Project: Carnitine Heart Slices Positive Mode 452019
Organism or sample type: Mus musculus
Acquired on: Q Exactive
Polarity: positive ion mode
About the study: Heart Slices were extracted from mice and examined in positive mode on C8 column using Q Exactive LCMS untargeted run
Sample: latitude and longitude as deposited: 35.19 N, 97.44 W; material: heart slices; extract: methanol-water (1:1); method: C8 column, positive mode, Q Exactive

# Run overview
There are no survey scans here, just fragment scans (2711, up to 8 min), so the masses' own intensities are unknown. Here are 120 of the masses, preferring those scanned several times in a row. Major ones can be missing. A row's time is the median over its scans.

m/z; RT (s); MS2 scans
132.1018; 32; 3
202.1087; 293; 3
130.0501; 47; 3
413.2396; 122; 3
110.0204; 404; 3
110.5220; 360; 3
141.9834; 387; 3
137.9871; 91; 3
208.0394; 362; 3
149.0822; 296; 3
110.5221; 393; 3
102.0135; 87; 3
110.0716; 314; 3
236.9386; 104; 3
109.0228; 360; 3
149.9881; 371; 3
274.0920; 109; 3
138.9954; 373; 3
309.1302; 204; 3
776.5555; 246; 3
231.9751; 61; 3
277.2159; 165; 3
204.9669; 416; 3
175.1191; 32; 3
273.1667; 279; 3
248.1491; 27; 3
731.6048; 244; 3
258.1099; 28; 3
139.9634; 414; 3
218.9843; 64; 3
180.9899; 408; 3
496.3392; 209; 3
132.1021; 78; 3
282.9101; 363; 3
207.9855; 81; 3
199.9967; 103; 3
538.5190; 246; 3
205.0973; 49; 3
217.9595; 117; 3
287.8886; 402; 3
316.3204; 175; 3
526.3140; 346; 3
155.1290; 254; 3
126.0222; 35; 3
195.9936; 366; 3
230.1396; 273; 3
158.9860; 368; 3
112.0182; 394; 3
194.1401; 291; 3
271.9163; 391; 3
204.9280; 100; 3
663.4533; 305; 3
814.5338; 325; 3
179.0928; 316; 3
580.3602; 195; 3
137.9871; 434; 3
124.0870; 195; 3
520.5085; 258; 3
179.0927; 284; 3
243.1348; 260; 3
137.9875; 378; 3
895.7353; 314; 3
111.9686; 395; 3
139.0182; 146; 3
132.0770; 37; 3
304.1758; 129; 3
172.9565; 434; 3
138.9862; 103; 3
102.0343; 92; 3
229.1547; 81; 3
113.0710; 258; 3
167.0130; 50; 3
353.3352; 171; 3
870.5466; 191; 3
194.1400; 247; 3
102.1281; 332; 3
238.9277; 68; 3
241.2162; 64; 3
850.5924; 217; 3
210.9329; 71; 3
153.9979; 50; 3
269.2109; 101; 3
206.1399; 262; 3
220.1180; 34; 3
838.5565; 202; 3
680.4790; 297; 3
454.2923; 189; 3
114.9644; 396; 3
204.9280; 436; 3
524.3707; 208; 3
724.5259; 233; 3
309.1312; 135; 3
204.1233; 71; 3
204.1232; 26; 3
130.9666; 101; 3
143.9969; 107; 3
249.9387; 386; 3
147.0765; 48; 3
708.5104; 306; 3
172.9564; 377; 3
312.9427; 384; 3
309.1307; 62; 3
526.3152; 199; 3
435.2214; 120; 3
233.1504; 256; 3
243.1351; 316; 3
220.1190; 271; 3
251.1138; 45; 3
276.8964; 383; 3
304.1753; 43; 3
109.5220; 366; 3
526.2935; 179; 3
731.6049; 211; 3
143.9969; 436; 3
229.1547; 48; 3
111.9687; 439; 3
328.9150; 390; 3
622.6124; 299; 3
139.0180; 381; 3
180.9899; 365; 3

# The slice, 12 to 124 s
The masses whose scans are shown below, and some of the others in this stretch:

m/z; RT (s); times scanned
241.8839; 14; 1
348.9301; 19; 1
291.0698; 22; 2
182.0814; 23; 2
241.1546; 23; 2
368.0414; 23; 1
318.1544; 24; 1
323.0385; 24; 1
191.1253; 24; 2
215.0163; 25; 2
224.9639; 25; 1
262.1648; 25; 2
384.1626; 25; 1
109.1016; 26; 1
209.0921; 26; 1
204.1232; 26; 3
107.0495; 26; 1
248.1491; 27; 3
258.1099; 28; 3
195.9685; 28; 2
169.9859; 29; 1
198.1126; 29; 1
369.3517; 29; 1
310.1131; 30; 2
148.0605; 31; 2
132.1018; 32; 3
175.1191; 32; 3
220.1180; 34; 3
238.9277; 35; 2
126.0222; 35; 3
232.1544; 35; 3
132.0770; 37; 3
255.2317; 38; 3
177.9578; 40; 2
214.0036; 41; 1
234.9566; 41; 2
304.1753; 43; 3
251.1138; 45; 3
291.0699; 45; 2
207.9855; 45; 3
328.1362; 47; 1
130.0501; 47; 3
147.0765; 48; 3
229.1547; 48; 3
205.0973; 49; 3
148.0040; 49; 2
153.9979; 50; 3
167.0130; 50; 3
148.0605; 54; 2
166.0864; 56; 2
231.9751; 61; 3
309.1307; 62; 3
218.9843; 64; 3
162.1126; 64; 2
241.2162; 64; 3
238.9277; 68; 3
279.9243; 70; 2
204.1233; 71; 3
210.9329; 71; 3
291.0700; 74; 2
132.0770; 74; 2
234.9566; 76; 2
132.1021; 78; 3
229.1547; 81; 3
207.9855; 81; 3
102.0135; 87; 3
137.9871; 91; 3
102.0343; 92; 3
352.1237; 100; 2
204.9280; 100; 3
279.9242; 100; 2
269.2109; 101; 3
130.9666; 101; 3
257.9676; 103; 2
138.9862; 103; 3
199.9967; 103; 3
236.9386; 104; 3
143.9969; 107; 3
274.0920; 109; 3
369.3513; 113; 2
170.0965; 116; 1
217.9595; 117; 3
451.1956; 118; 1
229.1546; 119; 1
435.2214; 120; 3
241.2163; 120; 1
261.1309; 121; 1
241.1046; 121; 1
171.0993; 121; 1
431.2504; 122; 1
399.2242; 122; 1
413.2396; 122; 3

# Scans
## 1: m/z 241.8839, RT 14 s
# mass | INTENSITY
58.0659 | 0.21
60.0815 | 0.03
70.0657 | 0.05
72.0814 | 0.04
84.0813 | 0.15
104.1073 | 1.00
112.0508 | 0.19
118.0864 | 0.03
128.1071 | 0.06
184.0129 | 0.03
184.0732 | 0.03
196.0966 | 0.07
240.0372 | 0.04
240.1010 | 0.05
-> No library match. Formula: undetermined.

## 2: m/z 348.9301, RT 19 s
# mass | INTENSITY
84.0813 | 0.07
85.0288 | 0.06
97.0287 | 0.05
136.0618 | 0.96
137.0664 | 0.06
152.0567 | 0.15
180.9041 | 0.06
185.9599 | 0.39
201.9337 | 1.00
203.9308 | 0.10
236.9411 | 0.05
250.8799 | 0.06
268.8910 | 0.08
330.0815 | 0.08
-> Reads as inorganic or metal-containing ion. A better scan would help confirm this.

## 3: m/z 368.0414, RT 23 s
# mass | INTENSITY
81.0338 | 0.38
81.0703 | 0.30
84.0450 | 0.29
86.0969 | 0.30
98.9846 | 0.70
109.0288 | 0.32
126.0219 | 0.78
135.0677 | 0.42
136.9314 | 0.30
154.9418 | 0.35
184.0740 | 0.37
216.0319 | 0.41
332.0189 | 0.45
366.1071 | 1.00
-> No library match. Formula: undetermined. Fragments with one fitting formula: 109.0288 C6H5O2+, 86.0969 C5H12N+, 84.0450 C4H6NO+, 81.0703 C6H9+, 81.0338 C5H5O+. Possible markers: 84.0450 (glutamate or glutamine fragment).

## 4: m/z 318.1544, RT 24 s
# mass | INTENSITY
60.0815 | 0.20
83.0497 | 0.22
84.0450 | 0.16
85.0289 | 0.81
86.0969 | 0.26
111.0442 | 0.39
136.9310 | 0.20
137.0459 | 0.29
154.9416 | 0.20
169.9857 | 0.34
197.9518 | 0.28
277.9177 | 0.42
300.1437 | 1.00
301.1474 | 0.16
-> A weak lead: CAR 7:2;O3, C14H23NO7, [M+H]+.
Peaks: 60.0815 C3H10N+; 83.0497 C5H7O+; 84.0450 C4H6NO+; 85.0289 C4H5O2+; 86.0969 C5H12N+; 111.0442 C6H7O2+; 300.1437 C14H22NO6+ (H2O lost)

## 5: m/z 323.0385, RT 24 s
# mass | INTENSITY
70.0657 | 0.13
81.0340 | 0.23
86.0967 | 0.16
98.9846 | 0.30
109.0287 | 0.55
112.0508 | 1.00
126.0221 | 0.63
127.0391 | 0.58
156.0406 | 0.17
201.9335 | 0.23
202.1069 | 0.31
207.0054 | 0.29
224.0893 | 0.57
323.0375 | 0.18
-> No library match. Ranked ion formulas (unconfirmed): C8H12N4O8P+ 0.22. Fragments with one fitting formula: 112.0508 C4H6N3O+, 86.0967 C5H12N+, 81.0340 C5H5O+, 70.0657 C4H8N+. Possible markers: 86.0967 (leucine or isoleucine immonium).

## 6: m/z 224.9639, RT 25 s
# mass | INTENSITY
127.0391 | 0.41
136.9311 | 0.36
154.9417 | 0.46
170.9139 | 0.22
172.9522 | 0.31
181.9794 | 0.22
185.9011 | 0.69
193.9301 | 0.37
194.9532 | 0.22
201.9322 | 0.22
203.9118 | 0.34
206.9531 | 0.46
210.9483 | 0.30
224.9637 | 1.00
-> Reads as inorganic or metal-containing ion.

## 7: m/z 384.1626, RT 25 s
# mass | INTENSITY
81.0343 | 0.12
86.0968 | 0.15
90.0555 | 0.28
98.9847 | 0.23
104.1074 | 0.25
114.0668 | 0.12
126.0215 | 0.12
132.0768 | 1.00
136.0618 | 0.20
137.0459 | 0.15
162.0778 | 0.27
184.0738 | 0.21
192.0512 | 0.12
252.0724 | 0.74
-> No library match. Formula: undetermined. Fragments with one fitting formula: 104.1074 C5H14NO+, 90.0555 C3H8NO2+, 86.0968 C5H12N+, 81.0343 C5H5O+. Possible markers: 104.1074 (choline).

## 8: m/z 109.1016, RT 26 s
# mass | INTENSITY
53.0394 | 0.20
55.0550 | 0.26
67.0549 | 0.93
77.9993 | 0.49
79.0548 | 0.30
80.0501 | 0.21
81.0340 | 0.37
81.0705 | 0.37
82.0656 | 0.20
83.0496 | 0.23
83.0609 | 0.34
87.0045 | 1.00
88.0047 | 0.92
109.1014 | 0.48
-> Ion formula probably C8H13+. A better scan would help confirm this. Much of the strong signal is not assigned to this ion.

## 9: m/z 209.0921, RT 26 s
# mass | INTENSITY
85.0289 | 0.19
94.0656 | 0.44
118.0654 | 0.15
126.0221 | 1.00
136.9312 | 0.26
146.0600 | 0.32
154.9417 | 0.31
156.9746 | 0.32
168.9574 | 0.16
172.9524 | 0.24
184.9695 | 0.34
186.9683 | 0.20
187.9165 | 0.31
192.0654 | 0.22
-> [M+H]+ of C10H12N2O3, probably Kynurenine, Nc1ccccc1C(=O)CC(N)C(=O)O. Class: Organooxygen compounds.
Structure candidates for C10H12N2O3 [M+H]+, most likely first: Kynurenine, Nc1ccccc1C(=O)CC(N)C(=O)O 0.84; not listed 0.16
Peaks: 85.0289 C4H5O2+ (C6H8N2O lost); 94.0656 C6H8N+ (*c1ccccc1N); 118.0654 C8H8N+ (C2H5NO3 lost); 146.0600 C9H8NO+ (CH5NO2 lost); 192.0654 C10H10NO3+ (NH3 lost)

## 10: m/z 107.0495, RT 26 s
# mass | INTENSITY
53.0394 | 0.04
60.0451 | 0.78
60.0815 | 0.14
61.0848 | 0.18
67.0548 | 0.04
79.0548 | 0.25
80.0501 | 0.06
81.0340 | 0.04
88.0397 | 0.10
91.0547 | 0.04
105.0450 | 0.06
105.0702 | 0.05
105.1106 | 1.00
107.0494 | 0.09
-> Ion formula probably C7H7O+. May be an in-source fragment. Much of the strong signal is not assigned to this ion.

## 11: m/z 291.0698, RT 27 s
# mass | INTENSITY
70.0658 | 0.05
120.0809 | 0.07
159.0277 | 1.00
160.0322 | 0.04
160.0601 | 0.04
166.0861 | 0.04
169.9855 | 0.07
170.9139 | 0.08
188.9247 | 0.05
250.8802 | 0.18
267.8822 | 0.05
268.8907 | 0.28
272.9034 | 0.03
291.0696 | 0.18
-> [M+Na]+ of C10H12N4O5, probably Inosine, O=c1nc[nH]c2c1ncn2C1OC(CO)C(O)C1O. Class: Purine nucleosides.
Structure candidates for C10H12N4O5 [M+Na]+, most likely first: Inosine, O=c1nc[nH]c2c1ncn2C1OC(CO)C(O)C1O 0.81; not listed 0.19
Peaks: 70.0658 C4H8N+; 120.0809 C8H10N+ (C2H2N3NaO5 lost); 159.0277 C5H4N4NaO+ (C5H8O4 lost); 166.0861 C9H12NO2+ (CN3NaO3 lost); 291.0696 C10H12N4NaO5+ (precursor)

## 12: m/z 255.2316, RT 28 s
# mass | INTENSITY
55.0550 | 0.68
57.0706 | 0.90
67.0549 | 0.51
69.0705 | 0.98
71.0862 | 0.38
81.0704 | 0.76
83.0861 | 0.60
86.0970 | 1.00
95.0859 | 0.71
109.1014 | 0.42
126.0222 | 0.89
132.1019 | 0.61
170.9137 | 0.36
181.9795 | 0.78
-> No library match. Formula: undetermined. Fragments with one fitting formula: 109.1014 C8H13+, 95.0859 C7H11+, 83.0861 C6H11+, 81.0704 C6H9+, 71.0862 C5H11+, 69.0705 C5H9+, 67.0549 C5H7+, 57.0706 C4H9+, 55.0550 C4H7+.

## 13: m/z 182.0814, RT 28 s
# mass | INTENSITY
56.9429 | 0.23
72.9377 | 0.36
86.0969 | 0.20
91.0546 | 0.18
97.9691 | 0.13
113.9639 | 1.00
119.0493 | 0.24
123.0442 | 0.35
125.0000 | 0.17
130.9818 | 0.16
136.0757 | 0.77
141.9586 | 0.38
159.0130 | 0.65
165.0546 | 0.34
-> The ion is C9H12NO3+. Much of the strong signal is not assigned to this ion.

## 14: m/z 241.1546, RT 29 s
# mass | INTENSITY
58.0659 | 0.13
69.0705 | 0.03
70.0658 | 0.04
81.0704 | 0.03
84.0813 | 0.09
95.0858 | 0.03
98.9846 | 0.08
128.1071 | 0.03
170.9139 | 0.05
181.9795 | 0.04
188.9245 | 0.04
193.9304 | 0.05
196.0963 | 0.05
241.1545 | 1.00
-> Ion formula probably C12H21N2O3+. A better scan would help confirm this.
Peaks: 58.0659 C3H8N+ (C9H13NO3 lost); 69.0705 C5H9+ (C7H12N2O3 lost); 70.0658 C4H8N+ (C8H13NO3 lost); 81.0704 C6H9+ (C6H12N2O3 lost); 84.0813 C5H10N+ (C7H11NO3 lost); 95.0858 C7H11+ (C5H10N2O3 lost); 128.1071 C7H14NO+ (C5H7NO2 lost); 196.0963 C10H14NO3+ (C2H7N lost); 241.1545 C12H21N2O3+ (precursor)

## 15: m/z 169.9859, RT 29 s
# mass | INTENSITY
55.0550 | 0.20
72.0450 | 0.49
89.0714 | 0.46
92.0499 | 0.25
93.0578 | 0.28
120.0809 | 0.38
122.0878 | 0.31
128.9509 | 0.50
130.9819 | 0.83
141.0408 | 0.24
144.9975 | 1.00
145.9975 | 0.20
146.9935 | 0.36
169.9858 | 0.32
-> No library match. Formula: undetermined.

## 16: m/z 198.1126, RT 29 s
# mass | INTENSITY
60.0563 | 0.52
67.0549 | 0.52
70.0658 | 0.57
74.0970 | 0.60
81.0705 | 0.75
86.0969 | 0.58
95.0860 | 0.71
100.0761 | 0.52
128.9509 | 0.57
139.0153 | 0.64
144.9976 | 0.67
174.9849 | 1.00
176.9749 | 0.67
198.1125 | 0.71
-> Ion formula probably C10H16NO3+. A better scan would help confirm this.
Peaks: 67.0549 C5H7+ (C5H9NO3 lost); 81.0705 C6H9+ (C4H7NO3 lost); 95.0860 C7H11+ (C3H5NO3 lost); 198.1125 C10H16NO3+ (precursor)

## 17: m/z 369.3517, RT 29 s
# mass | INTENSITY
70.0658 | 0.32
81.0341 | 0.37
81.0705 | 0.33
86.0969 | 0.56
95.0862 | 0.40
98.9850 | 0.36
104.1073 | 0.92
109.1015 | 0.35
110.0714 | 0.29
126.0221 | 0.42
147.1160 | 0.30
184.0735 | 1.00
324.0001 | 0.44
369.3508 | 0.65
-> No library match. Formula: undetermined. Fragments with one fitting formula: 110.0714 C5H8N3+, 109.1015 C8H13+, 104.1073 C5H14NO+, 95.0862 C7H11+, 86.0969 C5H12N+, 81.0705 C6H9+, 81.0341 C5H5O+, 70.0658 C4H8N+. Possible markers: 110.0714 (histidine immonium), 104.1073 (choline), 70.0658 (proline immonium).

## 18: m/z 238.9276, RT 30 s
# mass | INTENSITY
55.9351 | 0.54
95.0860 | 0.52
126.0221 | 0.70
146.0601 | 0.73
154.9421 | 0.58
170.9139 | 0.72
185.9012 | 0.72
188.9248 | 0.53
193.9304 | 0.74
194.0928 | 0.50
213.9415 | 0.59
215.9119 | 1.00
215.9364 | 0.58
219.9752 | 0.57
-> Reads as inorganic or metal-containing ion.

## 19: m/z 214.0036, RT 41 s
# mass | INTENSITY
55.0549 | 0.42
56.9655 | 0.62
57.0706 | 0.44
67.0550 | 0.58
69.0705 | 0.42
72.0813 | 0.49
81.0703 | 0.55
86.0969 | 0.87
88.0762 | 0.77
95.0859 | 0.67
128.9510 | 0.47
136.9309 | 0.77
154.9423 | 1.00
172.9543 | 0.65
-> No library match. Formula: undetermined.

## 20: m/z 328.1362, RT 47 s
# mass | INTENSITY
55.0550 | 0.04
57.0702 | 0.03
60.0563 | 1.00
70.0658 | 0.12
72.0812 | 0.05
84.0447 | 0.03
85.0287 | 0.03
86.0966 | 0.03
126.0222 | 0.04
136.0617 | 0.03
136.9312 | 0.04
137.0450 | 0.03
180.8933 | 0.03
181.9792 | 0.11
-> Ion formula probably C13H23NNaO7+. Another ion of the same compound would help confirm this.
Peaks: 70.0658 C4H8N+; 72.0812 C4H10N+

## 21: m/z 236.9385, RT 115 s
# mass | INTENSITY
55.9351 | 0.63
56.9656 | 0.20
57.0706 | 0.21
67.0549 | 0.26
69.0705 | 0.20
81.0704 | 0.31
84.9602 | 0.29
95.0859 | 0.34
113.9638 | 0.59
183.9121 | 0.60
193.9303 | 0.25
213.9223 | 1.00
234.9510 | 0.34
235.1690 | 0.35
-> Reads as inorganic or metal-containing ion. A better scan would help confirm this.

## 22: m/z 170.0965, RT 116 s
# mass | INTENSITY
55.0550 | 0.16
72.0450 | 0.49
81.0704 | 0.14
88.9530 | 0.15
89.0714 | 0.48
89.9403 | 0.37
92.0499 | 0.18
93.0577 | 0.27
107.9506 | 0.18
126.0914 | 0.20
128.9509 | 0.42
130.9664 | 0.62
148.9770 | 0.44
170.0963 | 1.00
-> Ion formula probably C12H12N+. Much of the strong signal is not assigned to this ion.

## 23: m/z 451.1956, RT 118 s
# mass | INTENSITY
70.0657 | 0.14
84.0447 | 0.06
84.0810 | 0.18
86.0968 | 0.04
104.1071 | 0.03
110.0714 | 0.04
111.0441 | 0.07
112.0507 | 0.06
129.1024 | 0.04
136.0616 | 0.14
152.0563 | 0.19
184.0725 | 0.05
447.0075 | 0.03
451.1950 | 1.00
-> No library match. Formula: undetermined. Fragments with one fitting formula: 112.0507 C4H6N3O+, 110.0714 C5H8N3+, 104.1071 C5H14NO+, 86.0968 C5H12N+, 84.0810 C5H10N+, 84.0447 C4H6NO+, 70.0657 C4H8N+. Possible markers: 110.0714 (histidine immonium), 104.1071 (choline), 84.0810 (lysine or pipecolate immonium).

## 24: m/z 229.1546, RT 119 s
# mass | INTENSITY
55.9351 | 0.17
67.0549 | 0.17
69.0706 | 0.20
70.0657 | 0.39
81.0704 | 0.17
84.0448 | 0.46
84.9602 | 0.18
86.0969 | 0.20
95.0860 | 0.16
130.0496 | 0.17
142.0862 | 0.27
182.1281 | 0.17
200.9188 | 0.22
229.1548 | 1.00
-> Ion formula probably C11H21N2O3+. A better scan would help confirm this.
Peaks: 67.0549 C5H7+ (C6H14N2O3 lost); 69.0706 C5H9+ (C6H12N2O3 lost); 70.0657 C4H8N+ (C7H13NO3 lost); 81.0704 C6H9+ (C5H12N2O3 lost); 84.0448 C4H6NO+ (C7H15NO2 lost); 86.0969 C5H12N+ (C6H9NO3 lost); 95.0860 C7H11+ (C4H10N2O3 lost); 130.0496 C5H8NO3+ (C6H13N lost); 142.0862 C7H12NO2+ (C4H9NO lost); 229.1548 C11H21N2O3+ (precursor)

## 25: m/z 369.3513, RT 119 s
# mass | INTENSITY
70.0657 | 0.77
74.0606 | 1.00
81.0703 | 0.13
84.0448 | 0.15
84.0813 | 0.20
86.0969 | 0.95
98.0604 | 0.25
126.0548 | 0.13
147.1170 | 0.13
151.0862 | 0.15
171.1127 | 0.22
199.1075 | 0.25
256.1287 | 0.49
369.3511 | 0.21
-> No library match. Formula: undetermined. Fragments with one fitting formula: 147.1170 C11H15+, 98.0604 C5H8NO+, 86.0969 C5H12N+, 84.0813 C5H10N+, 84.0448 C4H6NO+, 81.0703 C6H9+, 74.0606 C3H8NO+, 70.0657 C4H8N+. Possible markers: 86.0969 (leucine or isoleucine immonium), 84.0813 (lysine or pipecolate immonium), 84.0448 (glutamate or glutamine fragment).

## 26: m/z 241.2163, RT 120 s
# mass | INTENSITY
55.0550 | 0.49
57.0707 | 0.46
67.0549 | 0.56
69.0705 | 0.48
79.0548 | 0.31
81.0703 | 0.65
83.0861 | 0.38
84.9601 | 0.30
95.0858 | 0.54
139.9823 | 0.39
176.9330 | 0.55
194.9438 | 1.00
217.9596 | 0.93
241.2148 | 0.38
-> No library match. Formula: undetermined. Fragments with one fitting formula: 95.0858 C7H11+, 83.0861 C6H11+, 81.0703 C6H9+, 69.0705 C5H9+, 67.0549 C5H7+, 57.0707 C4H9+, 55.0550 C4H7+.

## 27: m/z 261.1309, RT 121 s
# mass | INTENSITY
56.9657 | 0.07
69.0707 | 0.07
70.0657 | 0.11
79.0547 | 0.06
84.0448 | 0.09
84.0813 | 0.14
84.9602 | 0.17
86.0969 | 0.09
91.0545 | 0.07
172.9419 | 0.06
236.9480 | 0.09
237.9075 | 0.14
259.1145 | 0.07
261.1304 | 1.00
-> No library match. Formula: undetermined. Fragments with one fitting formula: 91.0545 C7H7+, 86.0969 C5H12N+, 84.0813 C5H10N+, 84.0448 C4H6NO+, 79.0547 C6H7+, 70.0657 C4H8N+, 69.0707 C5H9+. Possible markers: 91.0545 (benzyl or tropylium), 86.0969 (leucine or isoleucine immonium), 84.0813 (lysine or pipecolate immonium).

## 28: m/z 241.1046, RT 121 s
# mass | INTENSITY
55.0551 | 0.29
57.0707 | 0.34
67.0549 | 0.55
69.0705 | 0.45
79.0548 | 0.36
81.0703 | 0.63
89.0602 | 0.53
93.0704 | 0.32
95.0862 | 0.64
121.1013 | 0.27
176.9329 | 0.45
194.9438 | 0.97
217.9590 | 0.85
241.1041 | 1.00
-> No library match. Formula: undetermined. Fragments with one fitting formula: 95.0862 C7H11+, 89.0602 C4H9O2+, 81.0703 C6H9+, 79.0548 C6H7+, 69.0705 C5H9+, 67.0549 C5H7+, 57.0707 C4H9+, 55.0551 C4H7+. Possible markers: 89.0602 (polyethylene glycol unit).

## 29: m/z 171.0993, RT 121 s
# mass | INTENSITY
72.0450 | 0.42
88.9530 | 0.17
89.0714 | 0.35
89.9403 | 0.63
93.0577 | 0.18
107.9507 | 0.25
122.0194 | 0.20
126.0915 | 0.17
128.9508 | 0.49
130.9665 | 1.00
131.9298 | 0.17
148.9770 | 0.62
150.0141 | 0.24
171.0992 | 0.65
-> Ion formula probably C12H12N+. What was isolated is the M+1 isotope of that ion.

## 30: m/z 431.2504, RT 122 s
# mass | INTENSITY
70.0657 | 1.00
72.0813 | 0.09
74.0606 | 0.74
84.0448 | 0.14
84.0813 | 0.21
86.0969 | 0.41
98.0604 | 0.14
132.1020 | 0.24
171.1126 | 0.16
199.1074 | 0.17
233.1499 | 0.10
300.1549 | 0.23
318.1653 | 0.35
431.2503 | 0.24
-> Ion C19H35N4O7+, likely [M+H]+ of C19H34N4O7; structure open.
Structure candidates for C19H34N4O7 [M+H]+, most likely first: CCC(C)C(NC(=O)C(NC(=O)C1CCCN1C(=O)C(N)C(C)O)C(C)O)C(=O)O (in silico) 0.07; CC(C)CC(NC(=O)C(NC(=O)C1CCCN1C(=O)C(N)C(C)O)C(C)O)C(=O)O (in silico) 0.06; not listed 0.87
Peaks: 70.0657 C4H8N+; 72.0813 C4H10N+; 74.0606 C3H8NO+; 84.0448 C4H6NO+; 84.0813 C5H10N+; 86.0969 C5H12N+; 98.0604 C5H8NO+; 132.1020 C6H14NO2+; 171.1126 C8H15N2O2+; 199.1074 C9H15N2O3+; 233.1499 C10H21N2O4+ (C9H14N2O3 lost); 300.1549 C13H22N3O5+ (C6H13NO2 lost); 318.1653 C13H24N3O6+ (C6H11NO lost); 431.2503 C19H35N4O7+ (precursor)

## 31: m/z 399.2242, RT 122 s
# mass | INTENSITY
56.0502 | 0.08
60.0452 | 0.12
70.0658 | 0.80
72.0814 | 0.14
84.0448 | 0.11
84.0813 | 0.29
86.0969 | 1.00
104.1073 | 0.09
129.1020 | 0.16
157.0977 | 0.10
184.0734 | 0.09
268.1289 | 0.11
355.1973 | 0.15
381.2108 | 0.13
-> Ion formula probably C18H31N4O6+. The call may need more than this one scan.
Peaks: 56.0502 C3H6N+; 60.0452 C2H6NO+; 70.0658 C4H8N+; 72.0814 C4H10N+; 84.0448 C4H6NO+; 84.0813 C5H10N+; 86.0969 C5H12N+; 104.1073 C5H14NO+; 129.1020 C6H13N2O+; 157.0977 C7H13N2O2+; 268.1289 C12H18N3O4+ (C6H13NO2 lost); 355.1973 C16H27N4O5+ (C2H4O lost)

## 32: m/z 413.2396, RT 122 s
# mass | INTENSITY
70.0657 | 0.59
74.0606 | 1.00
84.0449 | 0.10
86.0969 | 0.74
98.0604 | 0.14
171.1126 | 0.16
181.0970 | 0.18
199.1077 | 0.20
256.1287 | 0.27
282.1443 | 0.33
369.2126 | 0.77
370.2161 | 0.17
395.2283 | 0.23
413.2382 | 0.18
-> Ion formula probably C19H33N4O6+.
Peaks: 70.0657 C4H8N+; 74.0606 C3H8NO+; 84.0449 C4H6NO+; 86.0969 C5H12N+; 98.0604 C5H8NO+; 171.1126 C8H15N2O2+; 181.0970 C9H13N2O2+; 199.1077 C9H15N2O3+; 256.1287 C11H18N3O4+ (C8H15NO2 lost); 282.1443 C13H20N3O4+ (C6H13NO2 lost); 369.2126 C17H29N4O5+ (C2H4O lost); 395.2283 C19H31N4O5+ (H2O lost); 413.2382 C19H33N4O6+ (precursor)

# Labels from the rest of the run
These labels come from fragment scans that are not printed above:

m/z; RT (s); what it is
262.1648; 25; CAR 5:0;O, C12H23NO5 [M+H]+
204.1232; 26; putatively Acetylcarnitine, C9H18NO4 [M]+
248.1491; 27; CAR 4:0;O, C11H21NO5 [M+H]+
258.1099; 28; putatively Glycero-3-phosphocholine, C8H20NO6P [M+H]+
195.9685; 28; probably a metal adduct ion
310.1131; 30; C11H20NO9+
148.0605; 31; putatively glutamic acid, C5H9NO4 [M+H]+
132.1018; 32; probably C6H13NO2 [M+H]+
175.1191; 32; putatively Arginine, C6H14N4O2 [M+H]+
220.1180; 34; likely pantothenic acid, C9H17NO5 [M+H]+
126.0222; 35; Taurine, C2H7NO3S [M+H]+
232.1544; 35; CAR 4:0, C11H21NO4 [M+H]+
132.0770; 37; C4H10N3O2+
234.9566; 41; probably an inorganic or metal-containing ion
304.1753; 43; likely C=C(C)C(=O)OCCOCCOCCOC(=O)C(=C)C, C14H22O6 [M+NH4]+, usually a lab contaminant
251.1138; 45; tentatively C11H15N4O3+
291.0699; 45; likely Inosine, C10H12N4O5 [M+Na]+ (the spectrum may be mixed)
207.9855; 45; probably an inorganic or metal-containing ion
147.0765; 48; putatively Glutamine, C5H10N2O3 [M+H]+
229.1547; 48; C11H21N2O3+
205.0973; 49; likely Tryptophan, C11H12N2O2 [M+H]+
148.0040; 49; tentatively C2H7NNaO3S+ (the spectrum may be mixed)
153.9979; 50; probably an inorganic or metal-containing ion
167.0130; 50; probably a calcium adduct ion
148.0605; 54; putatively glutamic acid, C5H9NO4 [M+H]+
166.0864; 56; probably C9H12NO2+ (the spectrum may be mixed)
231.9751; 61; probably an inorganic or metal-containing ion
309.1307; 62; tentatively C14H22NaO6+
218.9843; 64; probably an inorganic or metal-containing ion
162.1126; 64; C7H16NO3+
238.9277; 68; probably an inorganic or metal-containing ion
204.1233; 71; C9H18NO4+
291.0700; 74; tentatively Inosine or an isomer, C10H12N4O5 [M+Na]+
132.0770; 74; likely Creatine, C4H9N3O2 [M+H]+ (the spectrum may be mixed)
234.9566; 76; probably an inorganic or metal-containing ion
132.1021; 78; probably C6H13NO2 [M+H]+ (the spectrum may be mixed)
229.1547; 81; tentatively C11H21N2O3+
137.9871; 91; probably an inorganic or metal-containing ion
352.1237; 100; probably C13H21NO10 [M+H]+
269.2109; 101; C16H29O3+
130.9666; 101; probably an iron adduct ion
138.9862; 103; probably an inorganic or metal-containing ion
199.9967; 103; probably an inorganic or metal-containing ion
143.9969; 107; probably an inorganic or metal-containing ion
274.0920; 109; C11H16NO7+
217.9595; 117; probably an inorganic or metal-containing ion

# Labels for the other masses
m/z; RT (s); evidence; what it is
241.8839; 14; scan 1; no label
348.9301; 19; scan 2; probably an inorganic or metal-containing ion
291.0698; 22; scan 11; likely Inosine, C10H12N4O5 [M+Na]+
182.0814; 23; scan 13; probably C9H12NO3+ (the spectrum may be mixed)
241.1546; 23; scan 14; tentatively C12H21N2O3+
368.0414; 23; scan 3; no label
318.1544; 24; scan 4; tentatively CAR 7:2;O3, C14H23NO7 [M+H]+
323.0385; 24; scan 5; no label
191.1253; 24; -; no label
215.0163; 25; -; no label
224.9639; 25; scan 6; probably an inorganic or metal-containing ion
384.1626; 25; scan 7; no label
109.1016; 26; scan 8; tentatively C8H13+ (the spectrum may be mixed)
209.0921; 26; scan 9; likely Kynurenine, C10H12N2O3 [M+H]+
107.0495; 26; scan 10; tentatively C7H7O+ (the spectrum may be mixed)
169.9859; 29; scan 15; no label
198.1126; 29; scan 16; tentatively C10H16NO3+
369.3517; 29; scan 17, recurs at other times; no label (perhaps background, or a peak's tail)
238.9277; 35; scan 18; probably an inorganic or metal-containing ion
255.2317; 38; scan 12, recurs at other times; no label (perhaps background, or a peak's tail)
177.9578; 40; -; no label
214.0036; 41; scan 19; no label
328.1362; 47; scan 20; tentatively C13H23NNaO7+
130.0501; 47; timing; probably [M+H-NH3]+ of the molecule that gives 147.0765 (putatively Glutamine)
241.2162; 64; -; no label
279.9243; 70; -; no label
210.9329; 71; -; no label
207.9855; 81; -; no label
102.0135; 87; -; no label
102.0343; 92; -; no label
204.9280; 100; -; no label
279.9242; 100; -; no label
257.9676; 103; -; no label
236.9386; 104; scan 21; probably an inorganic or metal-containing ion
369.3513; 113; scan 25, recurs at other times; no label (perhaps background, or a peak's tail)
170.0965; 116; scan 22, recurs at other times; tentatively C12H12N+ (the spectrum may be mixed) (perhaps background, or a peak's tail)
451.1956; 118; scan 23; no label
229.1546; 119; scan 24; tentatively C11H21N2O3+
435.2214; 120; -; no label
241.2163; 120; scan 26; no label
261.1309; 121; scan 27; no label
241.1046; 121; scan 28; no label
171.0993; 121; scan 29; perhaps an isotope peak of C12H12N+
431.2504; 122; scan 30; probably C19H34N4O7 [M+H]+
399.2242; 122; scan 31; tentatively C18H31N4O6+
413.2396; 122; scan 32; tentatively C19H33N4O6+

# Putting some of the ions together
- At 48 s, 2 masses probably come from one molecule, putatively Glutamine (C5H10N2O3): 147.0765 [M+H]+ and 130.0501 [M+H-NH3]+.